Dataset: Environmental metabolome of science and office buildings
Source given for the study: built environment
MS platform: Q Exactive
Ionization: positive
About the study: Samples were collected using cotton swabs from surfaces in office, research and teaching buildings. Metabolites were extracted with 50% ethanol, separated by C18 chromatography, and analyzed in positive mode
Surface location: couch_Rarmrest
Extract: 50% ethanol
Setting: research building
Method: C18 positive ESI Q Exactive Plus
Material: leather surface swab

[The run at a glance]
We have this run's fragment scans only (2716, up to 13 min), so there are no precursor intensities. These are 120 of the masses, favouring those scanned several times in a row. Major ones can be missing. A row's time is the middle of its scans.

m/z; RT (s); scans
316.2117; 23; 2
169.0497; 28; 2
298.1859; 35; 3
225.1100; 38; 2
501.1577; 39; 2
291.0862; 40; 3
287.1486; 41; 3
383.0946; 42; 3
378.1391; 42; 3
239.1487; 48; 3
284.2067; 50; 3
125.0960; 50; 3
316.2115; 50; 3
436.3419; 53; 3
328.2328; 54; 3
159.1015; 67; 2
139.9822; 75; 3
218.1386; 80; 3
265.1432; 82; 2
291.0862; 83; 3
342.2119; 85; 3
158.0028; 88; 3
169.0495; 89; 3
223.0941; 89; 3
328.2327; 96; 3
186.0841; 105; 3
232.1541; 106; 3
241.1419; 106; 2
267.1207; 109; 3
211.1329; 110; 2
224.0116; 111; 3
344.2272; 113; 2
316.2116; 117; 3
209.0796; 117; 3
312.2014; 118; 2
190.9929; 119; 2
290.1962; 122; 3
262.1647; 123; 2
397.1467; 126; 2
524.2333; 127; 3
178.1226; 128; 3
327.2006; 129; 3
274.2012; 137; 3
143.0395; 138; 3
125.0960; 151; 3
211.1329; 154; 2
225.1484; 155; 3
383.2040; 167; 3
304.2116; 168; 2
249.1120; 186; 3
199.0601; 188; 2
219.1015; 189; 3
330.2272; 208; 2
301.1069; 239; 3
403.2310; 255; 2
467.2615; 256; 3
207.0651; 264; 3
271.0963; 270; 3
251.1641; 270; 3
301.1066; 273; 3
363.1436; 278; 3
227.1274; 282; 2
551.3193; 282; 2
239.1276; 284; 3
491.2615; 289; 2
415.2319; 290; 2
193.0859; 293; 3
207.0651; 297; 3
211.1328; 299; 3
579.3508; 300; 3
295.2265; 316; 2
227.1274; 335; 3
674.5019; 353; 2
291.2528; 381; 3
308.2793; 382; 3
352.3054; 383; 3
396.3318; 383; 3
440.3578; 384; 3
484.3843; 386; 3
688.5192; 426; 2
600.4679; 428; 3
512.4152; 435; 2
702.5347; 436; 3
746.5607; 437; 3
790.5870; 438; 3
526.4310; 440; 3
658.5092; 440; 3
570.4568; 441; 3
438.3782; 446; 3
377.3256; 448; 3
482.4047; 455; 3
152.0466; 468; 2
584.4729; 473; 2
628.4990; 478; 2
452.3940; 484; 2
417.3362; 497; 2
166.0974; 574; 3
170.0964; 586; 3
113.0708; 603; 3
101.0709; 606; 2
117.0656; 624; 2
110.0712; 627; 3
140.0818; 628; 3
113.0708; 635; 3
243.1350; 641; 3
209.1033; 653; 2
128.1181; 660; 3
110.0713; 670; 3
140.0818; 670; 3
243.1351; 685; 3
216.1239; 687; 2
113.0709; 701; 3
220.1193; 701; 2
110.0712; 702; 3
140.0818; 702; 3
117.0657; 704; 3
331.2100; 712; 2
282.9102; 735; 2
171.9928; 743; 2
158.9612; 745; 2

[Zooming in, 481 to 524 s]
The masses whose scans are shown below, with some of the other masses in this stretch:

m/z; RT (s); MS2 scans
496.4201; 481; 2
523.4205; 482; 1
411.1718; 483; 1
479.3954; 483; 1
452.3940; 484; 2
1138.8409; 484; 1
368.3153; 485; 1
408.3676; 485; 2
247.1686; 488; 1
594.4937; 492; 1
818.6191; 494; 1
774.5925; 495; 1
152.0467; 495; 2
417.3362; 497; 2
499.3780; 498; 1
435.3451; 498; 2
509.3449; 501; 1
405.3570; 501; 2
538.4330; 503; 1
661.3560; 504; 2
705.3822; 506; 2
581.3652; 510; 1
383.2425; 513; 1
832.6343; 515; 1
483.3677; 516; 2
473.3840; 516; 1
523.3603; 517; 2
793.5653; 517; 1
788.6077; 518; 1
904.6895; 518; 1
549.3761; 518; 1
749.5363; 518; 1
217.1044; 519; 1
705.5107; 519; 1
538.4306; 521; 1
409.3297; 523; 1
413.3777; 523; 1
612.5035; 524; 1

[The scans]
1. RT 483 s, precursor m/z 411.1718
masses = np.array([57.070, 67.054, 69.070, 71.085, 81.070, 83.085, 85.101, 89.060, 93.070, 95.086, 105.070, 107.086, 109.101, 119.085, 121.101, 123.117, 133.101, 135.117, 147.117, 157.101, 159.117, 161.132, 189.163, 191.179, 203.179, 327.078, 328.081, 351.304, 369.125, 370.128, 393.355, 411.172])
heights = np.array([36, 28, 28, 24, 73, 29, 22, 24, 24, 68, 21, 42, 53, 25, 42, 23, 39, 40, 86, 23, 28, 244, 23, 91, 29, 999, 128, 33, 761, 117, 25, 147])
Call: Precursor loses C3H6 to 369.125. Small ions: 161.132 C12H17+, 147.117 C11H15+, 109.101 C8H13+, 95.086 C7H11+, 81.070 C6H9+. Ranked ion formulas (unconfirmed): C24H28O4P+ 0.47; C25H28ClO3+ 0.15. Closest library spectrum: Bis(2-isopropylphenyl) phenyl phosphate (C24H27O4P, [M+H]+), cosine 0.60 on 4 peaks; too weak to name it.

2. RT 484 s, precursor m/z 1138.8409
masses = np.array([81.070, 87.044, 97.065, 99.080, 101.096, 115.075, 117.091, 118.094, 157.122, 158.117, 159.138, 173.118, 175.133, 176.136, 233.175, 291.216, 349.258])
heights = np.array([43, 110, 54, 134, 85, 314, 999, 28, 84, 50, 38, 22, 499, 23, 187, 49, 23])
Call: [M+NH4]+ of C57H116O20; best candidate, uncertain: CC(O)COC(C)COC(C)COC(C)COC(C)COC(C)COC(C)COC(C)COC(C)COC(C)COC(C)COC(C)COC(C)COC(C)COC(C)COC(C)COC(C)COC(C)COC(C)CO.
Chance of each structure for C57H116O20 [M+NH4]+:
CC(O)COC(C)COC(C)COC(C)COC(C)COC(C)COC(C)COC(C)COC(C)COC(C)COC(C)COC(C)COC(C)COC(C)COC(C)COC(C)COC(C)COC(C)COC(C)CO (0.62)
not listed (0.38)
Fragment ions:
291.216: C15H31O5+
233.175: C12H25O4+
175.133: C9H19O3+
158.117: C8H16NO2+
157.122: C9H17O2+
117.091: C6H13O2+
115.075: C6H11O2+
101.096: C6H13O+
99.080: C6H11O+
97.065: C6H9O+
87.044: C4H7O2+
81.070: C6H9+

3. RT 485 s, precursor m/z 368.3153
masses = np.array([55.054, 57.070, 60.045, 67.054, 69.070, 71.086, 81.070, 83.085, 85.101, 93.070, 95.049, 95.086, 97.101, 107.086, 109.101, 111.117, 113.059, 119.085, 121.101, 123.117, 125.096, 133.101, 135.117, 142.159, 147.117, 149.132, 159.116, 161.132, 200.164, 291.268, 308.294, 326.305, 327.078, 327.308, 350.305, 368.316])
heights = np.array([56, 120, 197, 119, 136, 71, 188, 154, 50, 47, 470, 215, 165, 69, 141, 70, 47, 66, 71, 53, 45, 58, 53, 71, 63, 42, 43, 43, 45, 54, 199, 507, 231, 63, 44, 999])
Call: Tentative composition C22H42NO3+.
Fragment ions:
368.316: C22H42NO3+ (precursor)
350.305: C22H40NO2+ (loss of H2O)
326.305: C20H40NO2+ (loss of C2H2O)
308.294: C20H38NO+ (loss of C2H4O2)
291.268: C20H35O+ (loss of C2H7NO2)
200.164: C11H22NO2+ (loss of C11H20O)
161.132: C12H17+
159.116: C12H15+
149.132: C11H17+
147.117: C11H15+
142.159: C9H20N+
135.117: C10H15+
133.101: C10H13+
125.096: C8H13O+
123.117: C9H15+
121.101: C9H13+
119.085: C9H11+
113.059: C6H9O2+
111.117: C8H15+
109.101: C8H13+
107.086: C8H11+
97.101: C7H13+
95.086: C7H11+
95.049: C6H7O+
93.070: C7H9+
85.101: C6H13+
83.085: C6H11+
81.070: C6H9+
71.086: C5H11+
69.070: C5H9+
67.054: C5H7+
60.045: C2H6NO+
57.070: C4H9+
55.054: C4H7+

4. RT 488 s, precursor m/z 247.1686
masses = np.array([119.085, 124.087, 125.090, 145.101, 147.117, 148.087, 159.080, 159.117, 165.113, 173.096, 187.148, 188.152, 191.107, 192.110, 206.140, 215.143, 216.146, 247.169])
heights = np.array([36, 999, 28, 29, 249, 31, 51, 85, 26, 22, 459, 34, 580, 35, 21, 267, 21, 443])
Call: The ion at 124.087 would be the monomer if this is a proton-bound dimer. Precursor loses CH4O to 215.143, C4H8 to 191.107, C2H4O2 to 187.148. Small ions: 159.117 C12H15+, 147.117 C11H15+.

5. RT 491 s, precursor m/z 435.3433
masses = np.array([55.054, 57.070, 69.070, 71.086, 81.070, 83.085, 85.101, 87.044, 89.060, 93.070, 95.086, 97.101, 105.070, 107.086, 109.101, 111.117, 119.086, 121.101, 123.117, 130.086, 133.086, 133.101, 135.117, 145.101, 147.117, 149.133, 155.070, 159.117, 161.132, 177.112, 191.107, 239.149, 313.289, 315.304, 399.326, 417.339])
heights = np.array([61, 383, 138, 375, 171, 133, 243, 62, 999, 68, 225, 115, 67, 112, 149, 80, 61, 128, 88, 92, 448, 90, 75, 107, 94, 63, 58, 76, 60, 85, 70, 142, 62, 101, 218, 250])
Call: Small ions: 161.132 C12H17+, 159.117 C12H15+, 155.070 C8H11O3+, 149.133 C11H17+, 147.117 C11H15+, 145.101 C11H13+, 135.117 C10H15+, 133.101 C10H13+, 133.086 C6H13O3+, 130.086 C6H12NO2+, 123.117 C9H15+, 121.101 C9H13+, 119.086 C9H11+, 111.117 C8H15+, 109.101 C8H13+, 107.086 C8H11+, 105.070 C8H9+, 97.101 C7H13+, 95.086 C7H11+, 93.070 C7H9+, 89.060 C4H9O2+, 87.044 C4H7O2+, 85.101 C6H13+, 83.085 C6H11+, 81.070 C6H9+, 71.086 C5H11+, 69.070 C5H9+, 57.070 C4H9+, 55.054 C4H7+. Ranked ion formulas (unconfirmed): C22H47N2O6+ 0.09.

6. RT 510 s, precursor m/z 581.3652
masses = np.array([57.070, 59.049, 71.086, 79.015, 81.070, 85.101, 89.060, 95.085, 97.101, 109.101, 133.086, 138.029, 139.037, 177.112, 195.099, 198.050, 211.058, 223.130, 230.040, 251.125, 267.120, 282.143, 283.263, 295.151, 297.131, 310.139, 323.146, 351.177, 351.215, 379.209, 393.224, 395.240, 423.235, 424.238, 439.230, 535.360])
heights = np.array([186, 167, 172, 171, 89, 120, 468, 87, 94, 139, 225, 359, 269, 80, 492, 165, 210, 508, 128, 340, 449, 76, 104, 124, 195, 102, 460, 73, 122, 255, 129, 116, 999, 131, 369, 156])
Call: Ion C30H54NaO9+, likely [M+Na]+ of C30H54O9; structure open. This ion alone may not settle the call.
Fragment ions:
535.360: C29H52NaO7+ (loss of CH2O2)
439.230: C21H36NaO8+ (loss of C9H18O)
423.235: C21H36NaO7+ (loss of C9H18O2)
395.240: C20H36NaO6+ (loss of C10H18O3)
393.224: C20H34NaO6+ (loss of C10H20O3)
379.209: C19H32NaO6+
351.215: C18H32NaO5+
351.177: C17H28NaO6+
323.146: C15H24NaO6+
297.131: C13H22NaO6+
295.151: C14H24NaO5+
283.263: C18H35O2+
267.120: C12H20NaO5+
251.125: C12H20NaO4+
223.130: C11H20NaO3+
211.058: C8H12NaO5+
195.099: C9H16NaO3+
177.112: C8H17O4+
139.037: C5H8NaO3+
133.086: C6H13O3+
109.101: C8H13+
97.101: C7H13+
95.085: C7H11+
89.060: C4H9O2+
85.101: C6H13+
81.070: C6H9+
79.015: C3H4NaO+
71.086: C5H11+
59.049: C3H7O+
57.070: C4H9+

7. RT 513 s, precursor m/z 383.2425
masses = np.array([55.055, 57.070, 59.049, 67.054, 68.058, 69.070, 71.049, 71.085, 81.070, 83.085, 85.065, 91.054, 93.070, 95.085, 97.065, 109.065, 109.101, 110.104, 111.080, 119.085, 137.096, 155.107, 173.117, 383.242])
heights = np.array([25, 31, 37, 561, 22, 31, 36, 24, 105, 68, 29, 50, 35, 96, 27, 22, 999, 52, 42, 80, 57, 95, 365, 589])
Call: Ranked ion formulas (unconfirmed): C21H35O6+ 0.87. Under C21H35O6+: assigned product ions: 173.117 C9H17O3+, 155.107 C9H15O2+, 137.096 C9H13O+, 119.085 C9H11+, 111.080 C7H11O+, 109.101 C8H13+, 95.085 C7H11+, 91.054 C7H7+, 83.085 C6H11+, 81.070 C6H9+, 67.054 C5H7+.

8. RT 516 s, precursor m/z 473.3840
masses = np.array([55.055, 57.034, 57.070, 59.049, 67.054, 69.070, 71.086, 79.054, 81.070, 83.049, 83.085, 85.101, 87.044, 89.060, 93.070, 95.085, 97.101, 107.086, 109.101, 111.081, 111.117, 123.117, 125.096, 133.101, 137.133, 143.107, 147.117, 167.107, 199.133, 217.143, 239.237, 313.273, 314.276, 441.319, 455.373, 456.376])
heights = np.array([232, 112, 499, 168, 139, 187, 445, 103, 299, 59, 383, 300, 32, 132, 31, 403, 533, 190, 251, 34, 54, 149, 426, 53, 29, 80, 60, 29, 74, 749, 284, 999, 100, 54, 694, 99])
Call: Tentative composition C27H53O6+.
Fragment ions:
455.373: C27H51O5+ (loss of H2O)
313.273: C19H37O3+ (loss of C8H16O3)
239.237: C16H31O+
217.143: C11H21O4+
199.133: C11H19O3+
147.117: C11H15+
143.107: C8H15O2+
133.101: C10H13+
125.096: C8H13O+
123.117: C9H15+
111.117: C8H15+
109.101: C8H13+
107.086: C8H11+
97.101: C7H13+
95.085: C7H11+
85.101: C6H13+
83.085: C6H11+
83.049: C5H7O+
81.070: C6H9+
79.054: C6H7+
71.086: C5H11+
69.070: C5H9+
67.054: C5H7+
59.049: C3H7O+
57.070: C4H9+
57.034: C3H5O+
55.055: C4H7+

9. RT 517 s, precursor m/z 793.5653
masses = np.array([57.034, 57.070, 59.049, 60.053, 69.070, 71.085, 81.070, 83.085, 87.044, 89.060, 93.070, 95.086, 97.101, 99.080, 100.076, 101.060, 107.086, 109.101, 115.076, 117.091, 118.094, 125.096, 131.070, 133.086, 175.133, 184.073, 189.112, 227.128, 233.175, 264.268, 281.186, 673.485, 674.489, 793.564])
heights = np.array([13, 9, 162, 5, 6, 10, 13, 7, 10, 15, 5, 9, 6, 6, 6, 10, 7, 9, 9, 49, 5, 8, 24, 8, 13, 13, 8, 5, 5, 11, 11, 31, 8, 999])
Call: Ion C40H82NaO13+, likely [M+Na]+ of C40H82O13; structure open. This ion alone may not settle the call.
Fragment ions:
793.564: C40H82NaO13+ (precursor)
673.485: C35H70NaO10+ (loss of C5H12O3)
189.112: C9H17O4+
175.133: C9H19O3+
133.086: C6H13O3+
131.070: C6H11O3+
125.096: C8H13O+
117.091: C6H13O2+
115.076: C6H11O2+
109.101: C8H13+
107.086: C8H11+
101.060: C5H9O2+
95.086: C7H11+
89.060: C4H9O2+
87.044: C4H7O2+
83.085: C6H11+
81.070: C6H9+
71.085: C5H11+
59.049: C3H7O+
57.070: C4H9+
57.034: C3H5O+

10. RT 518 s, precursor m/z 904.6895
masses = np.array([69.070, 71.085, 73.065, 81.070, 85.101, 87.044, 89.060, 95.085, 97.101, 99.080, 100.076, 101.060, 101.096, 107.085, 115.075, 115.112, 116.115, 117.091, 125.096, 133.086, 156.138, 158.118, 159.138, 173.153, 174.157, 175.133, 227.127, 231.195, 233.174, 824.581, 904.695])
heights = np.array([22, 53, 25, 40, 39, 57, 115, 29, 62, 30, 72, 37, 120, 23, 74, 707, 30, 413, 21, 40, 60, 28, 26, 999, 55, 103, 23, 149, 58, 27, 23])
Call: Tentative composition C46H98NO15+.
Chance of each structure for C46H94O15 [M+NH4]+:
CCCCOCC(C)OCC(C)OCC(C)OCC(C)OCC(C)OCC(C)OCC(C)OCC(C)OCC(C)OCC(C)OCC(C)OCC(C)OCC(C)OCC(C)O (0.43)
CCCCOC(C)COC(C)COC(C)COC(C)COC(C)COC(C)COC(C)COC(C)COC(C)COC(C)COC(C)COC(C)COC(C)COC(C)CO (0.09)
not listed (0.48)
Fragment ions:
904.695: C46H98NO15+ (precursor)
233.174: C12H25O4+
231.195: C13H27O3+
175.133: C9H19O3+
173.153: C10H21O2+
156.138: C9H18NO+
117.091: C6H13O2+
115.112: C7H15O+
115.075: C6H11O2+
101.096: C6H13O+
97.101: C7H13+
89.060: C4H9O2+
87.044: C4H7O2+
71.085: C5H11+

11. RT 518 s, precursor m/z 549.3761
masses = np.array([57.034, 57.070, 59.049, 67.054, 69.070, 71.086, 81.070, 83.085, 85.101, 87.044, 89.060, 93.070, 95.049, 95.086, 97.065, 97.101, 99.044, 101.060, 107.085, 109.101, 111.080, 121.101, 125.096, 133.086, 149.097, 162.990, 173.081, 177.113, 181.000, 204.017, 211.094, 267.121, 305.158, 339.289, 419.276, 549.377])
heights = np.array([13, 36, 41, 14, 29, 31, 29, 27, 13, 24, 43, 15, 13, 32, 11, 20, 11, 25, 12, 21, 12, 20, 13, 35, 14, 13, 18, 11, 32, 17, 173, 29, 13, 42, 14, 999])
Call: Tentative composition C30H54NaO7+.
Fragment ions:
549.377: C30H54NaO7+ (precursor)
419.276: C23H40NaO5+ (loss of C7H14O2)
339.289: C21H39O3+
305.158: C12H26NaO7+
267.121: C12H20NaO5+
211.094: C9H16NaO4+
173.081: C8H13O4+
149.097: C10H13O+
125.096: C8H13O+
121.101: C9H13+
111.080: C7H11O+
109.101: C8H13+
107.085: C8H11+
101.060: C5H9O2+
99.044: C5H7O2+
97.101: C7H13+
97.065: C6H9O+
95.086: C7H11+
95.049: C6H7O+
93.070: C7H9+
87.044: C4H7O2+
85.101: C6H13+
83.085: C6H11+
81.070: C6H9+
71.086: C5H11+
69.070: C5H9+
67.054: C5H7+
59.049: C3H7O+
57.070: C4H9+
57.034: C3H5O+

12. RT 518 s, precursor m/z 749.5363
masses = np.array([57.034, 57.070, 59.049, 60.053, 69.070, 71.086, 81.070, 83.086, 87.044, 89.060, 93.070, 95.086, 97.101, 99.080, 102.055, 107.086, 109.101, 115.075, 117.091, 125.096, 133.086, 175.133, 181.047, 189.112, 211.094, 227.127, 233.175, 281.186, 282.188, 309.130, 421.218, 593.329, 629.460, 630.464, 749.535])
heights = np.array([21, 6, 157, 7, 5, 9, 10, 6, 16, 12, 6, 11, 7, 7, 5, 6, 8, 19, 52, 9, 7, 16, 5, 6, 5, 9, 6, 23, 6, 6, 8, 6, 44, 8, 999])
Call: Tentatively CCCCCCCCCCCCCCCCOCCOCCOCCOCCOCCOCCOCCOCCOCCOCCOCCO or a related isomer (C38H78O12, [M+Na]+). Likely class: Organooxygen compounds. This ion alone may not settle the call.
Fragment ions:
749.535: C38H78NaO12+ (precursor)
227.127: C12H19O4+
175.133: C9H19O3+
133.086: C6H13O3+
125.096: C8H13O+
117.091: C6H13O2+
115.075: C6H11O2+
109.101: C8H13+
99.080: C6H11O+
97.101: C7H13+
95.086: C7H11+
89.060: C4H9O2+
87.044: C4H7O2+
81.070: C6H9+
71.086: C5H11+
59.049: C3H7O+
57.070: C4H9+
57.034: C3H5O+

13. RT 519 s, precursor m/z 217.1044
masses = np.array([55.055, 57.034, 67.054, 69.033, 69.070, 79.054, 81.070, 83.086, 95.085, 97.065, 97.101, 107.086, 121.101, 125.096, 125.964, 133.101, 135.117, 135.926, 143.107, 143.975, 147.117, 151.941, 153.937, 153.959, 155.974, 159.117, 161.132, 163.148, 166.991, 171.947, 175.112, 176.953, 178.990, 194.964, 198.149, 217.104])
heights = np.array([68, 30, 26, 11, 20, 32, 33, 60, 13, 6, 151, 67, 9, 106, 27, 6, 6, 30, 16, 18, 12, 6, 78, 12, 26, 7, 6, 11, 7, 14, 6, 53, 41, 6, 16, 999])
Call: Ion C8H18NaO5+, likely [M+Na]+ of C8H18O5; structure open.
Fragment ions:
217.104: C8H18NaO5+ (precursor)
143.107: C8H15O2+
125.096: C8H13O+
107.086: C8H11+
97.101: C7H13+
95.085: C7H11+
83.086: C6H11+
81.070: C6H9+
79.054: C6H7+
69.070: C5H9+
69.033: C4H5O+
67.054: C5H7+
57.034: C3H5O+
55.055: C4H7+

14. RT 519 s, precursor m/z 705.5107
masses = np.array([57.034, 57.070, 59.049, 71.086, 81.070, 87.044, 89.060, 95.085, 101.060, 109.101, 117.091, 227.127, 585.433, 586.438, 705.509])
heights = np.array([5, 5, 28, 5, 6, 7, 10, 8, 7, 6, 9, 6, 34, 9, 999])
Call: Ion C36H74NaO11+, likely [M+Na]+ of C36H74O11; structure open. This ion alone may not settle the call.
Fragment ions:
705.509: C36H74NaO11+ (precursor)
585.433: C31H62NaO8+ (loss of C5H12O3)
227.127: C12H19O4+
117.091: C6H13O2+
109.101: C8H13+
101.060: C5H9O2+
95.085: C7H11+
89.060: C4H9O2+
87.044: C4H7O2+
81.070: C6H9+
71.086: C5H11+
59.049: C3H7O+
57.070: C4H9+
57.034: C3H5O+

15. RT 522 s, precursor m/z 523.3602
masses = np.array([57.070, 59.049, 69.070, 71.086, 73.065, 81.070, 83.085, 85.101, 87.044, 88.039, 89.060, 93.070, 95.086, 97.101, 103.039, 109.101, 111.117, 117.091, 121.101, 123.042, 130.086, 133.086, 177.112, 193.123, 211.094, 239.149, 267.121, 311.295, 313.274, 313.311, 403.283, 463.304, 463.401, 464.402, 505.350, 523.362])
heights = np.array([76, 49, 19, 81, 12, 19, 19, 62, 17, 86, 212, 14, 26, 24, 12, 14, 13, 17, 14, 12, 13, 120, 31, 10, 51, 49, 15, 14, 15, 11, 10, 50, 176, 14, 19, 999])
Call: Tentative composition C28H52NaO7+. A better scan would help confirm this.
Fragment ions:
523.362: C28H52NaO7+ (precursor)
505.350: C28H50NaO6+ (loss of H2O)
463.304: C25H44NaO6+ (loss of C3H8O)
313.311: C20H41O2+
313.274: C19H37O3+
311.295: C20H39O2+
267.121: C12H20NaO5+
239.149: C10H23O6+
211.094: C9H16NaO4+
193.123: C12H17O2+
123.042: C5H8NaO2+
121.101: C9H13+
117.091: C6H13O2+
111.117: C8H15+
109.101: C8H13+
103.039: C4H7O3+
97.101: C7H13+
95.086: C7H11+
93.070: C7H9+
87.044: C4H7O2+
85.101: C6H13+
83.085: C6H11+
81.070: C6H9+
73.065: C4H9O+
71.086: C5H11+
69.070: C5H9+
59.049: C3H7O+
57.070: C4H9+

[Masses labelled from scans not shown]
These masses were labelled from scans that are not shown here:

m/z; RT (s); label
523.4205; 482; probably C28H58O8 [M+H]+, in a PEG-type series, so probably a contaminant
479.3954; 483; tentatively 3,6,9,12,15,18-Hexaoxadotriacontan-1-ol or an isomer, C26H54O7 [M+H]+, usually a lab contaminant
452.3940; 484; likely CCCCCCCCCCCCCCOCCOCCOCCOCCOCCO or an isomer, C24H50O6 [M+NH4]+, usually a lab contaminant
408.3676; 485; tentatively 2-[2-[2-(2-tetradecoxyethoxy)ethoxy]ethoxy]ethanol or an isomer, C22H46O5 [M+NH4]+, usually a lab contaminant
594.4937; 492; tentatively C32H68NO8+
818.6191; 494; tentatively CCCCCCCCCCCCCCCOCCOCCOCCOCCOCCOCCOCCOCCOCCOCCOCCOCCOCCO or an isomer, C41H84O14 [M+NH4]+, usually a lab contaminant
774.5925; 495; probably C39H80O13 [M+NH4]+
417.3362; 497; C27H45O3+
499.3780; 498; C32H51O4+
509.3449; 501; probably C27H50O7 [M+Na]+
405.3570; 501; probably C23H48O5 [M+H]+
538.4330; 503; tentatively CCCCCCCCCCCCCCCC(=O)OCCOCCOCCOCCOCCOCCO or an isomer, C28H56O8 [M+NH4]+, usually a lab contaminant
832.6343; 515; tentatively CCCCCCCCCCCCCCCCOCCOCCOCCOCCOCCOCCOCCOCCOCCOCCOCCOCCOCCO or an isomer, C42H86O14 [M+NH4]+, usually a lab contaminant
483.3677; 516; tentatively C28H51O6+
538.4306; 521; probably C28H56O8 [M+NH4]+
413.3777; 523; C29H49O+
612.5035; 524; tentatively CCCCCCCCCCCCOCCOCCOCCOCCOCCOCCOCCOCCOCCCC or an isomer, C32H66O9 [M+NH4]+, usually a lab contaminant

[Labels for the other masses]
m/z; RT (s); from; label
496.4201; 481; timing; probably [M+NH4]+ of the molecule that gives 479.3954 (tentatively 3,6,9,12,15,18-Hexaoxadotriacontan-1-ol or an isomer), usually a lab contaminant
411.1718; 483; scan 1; not assigned
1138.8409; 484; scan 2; tentatively CC(O)COC(C)COC(C)COC(C)COC(C)COC(C)COC(C)COC(C)COC(C)COC(C)COC(C)COC(C)COC(C)COC(C)COC(C)COC(C)COC(C)COC(C)COC(C)CO, C57H116O20 [M+NH4]+, usually a lab contaminant
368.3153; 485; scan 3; tentatively C22H42NO3+
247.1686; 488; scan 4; not assigned
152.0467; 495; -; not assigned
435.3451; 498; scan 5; not assigned
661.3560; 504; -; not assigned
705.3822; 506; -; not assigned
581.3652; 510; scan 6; probably C30H54O9 [M+Na]+
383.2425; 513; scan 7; not assigned
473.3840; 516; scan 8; tentatively C27H53O6+
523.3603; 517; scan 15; tentatively C28H52NaO7+
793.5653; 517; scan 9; probably C40H82O13 [M+Na]+
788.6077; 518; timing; probably [M+NH4]+ of the molecule that gives 793.5653 (C40H82O13)
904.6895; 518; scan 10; tentatively C46H98NO15+
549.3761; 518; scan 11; tentatively C30H54NaO7+
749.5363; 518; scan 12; tentatively CCCCCCCCCCCCCCCCOCCOCCOCCOCCOCCOCCOCCOCCOCCOCCOCCO or an isomer, C38H78O12 [M+Na]+, usually a lab contaminant
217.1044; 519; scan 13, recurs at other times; probably C8H18O5 [M+Na]+ (perhaps background, or a peak's tail)
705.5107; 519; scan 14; probably C36H74O11 [M+Na]+
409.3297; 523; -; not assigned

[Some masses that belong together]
- At 483 s, 2 masses probably come from one molecule, tentatively 3,6,9,12,15,18-Hexaoxadotriacontan-1-ol or an isomer (C26H54O7), usually a lab contaminant: 479.3954 [M+H]+ and 496.4201 [M+NH4]+.
- At 517 s, 2 masses probably come from one molecule, C40H82O13: 793.5653 [M+Na]+ and 788.6077 [M+NH4]+.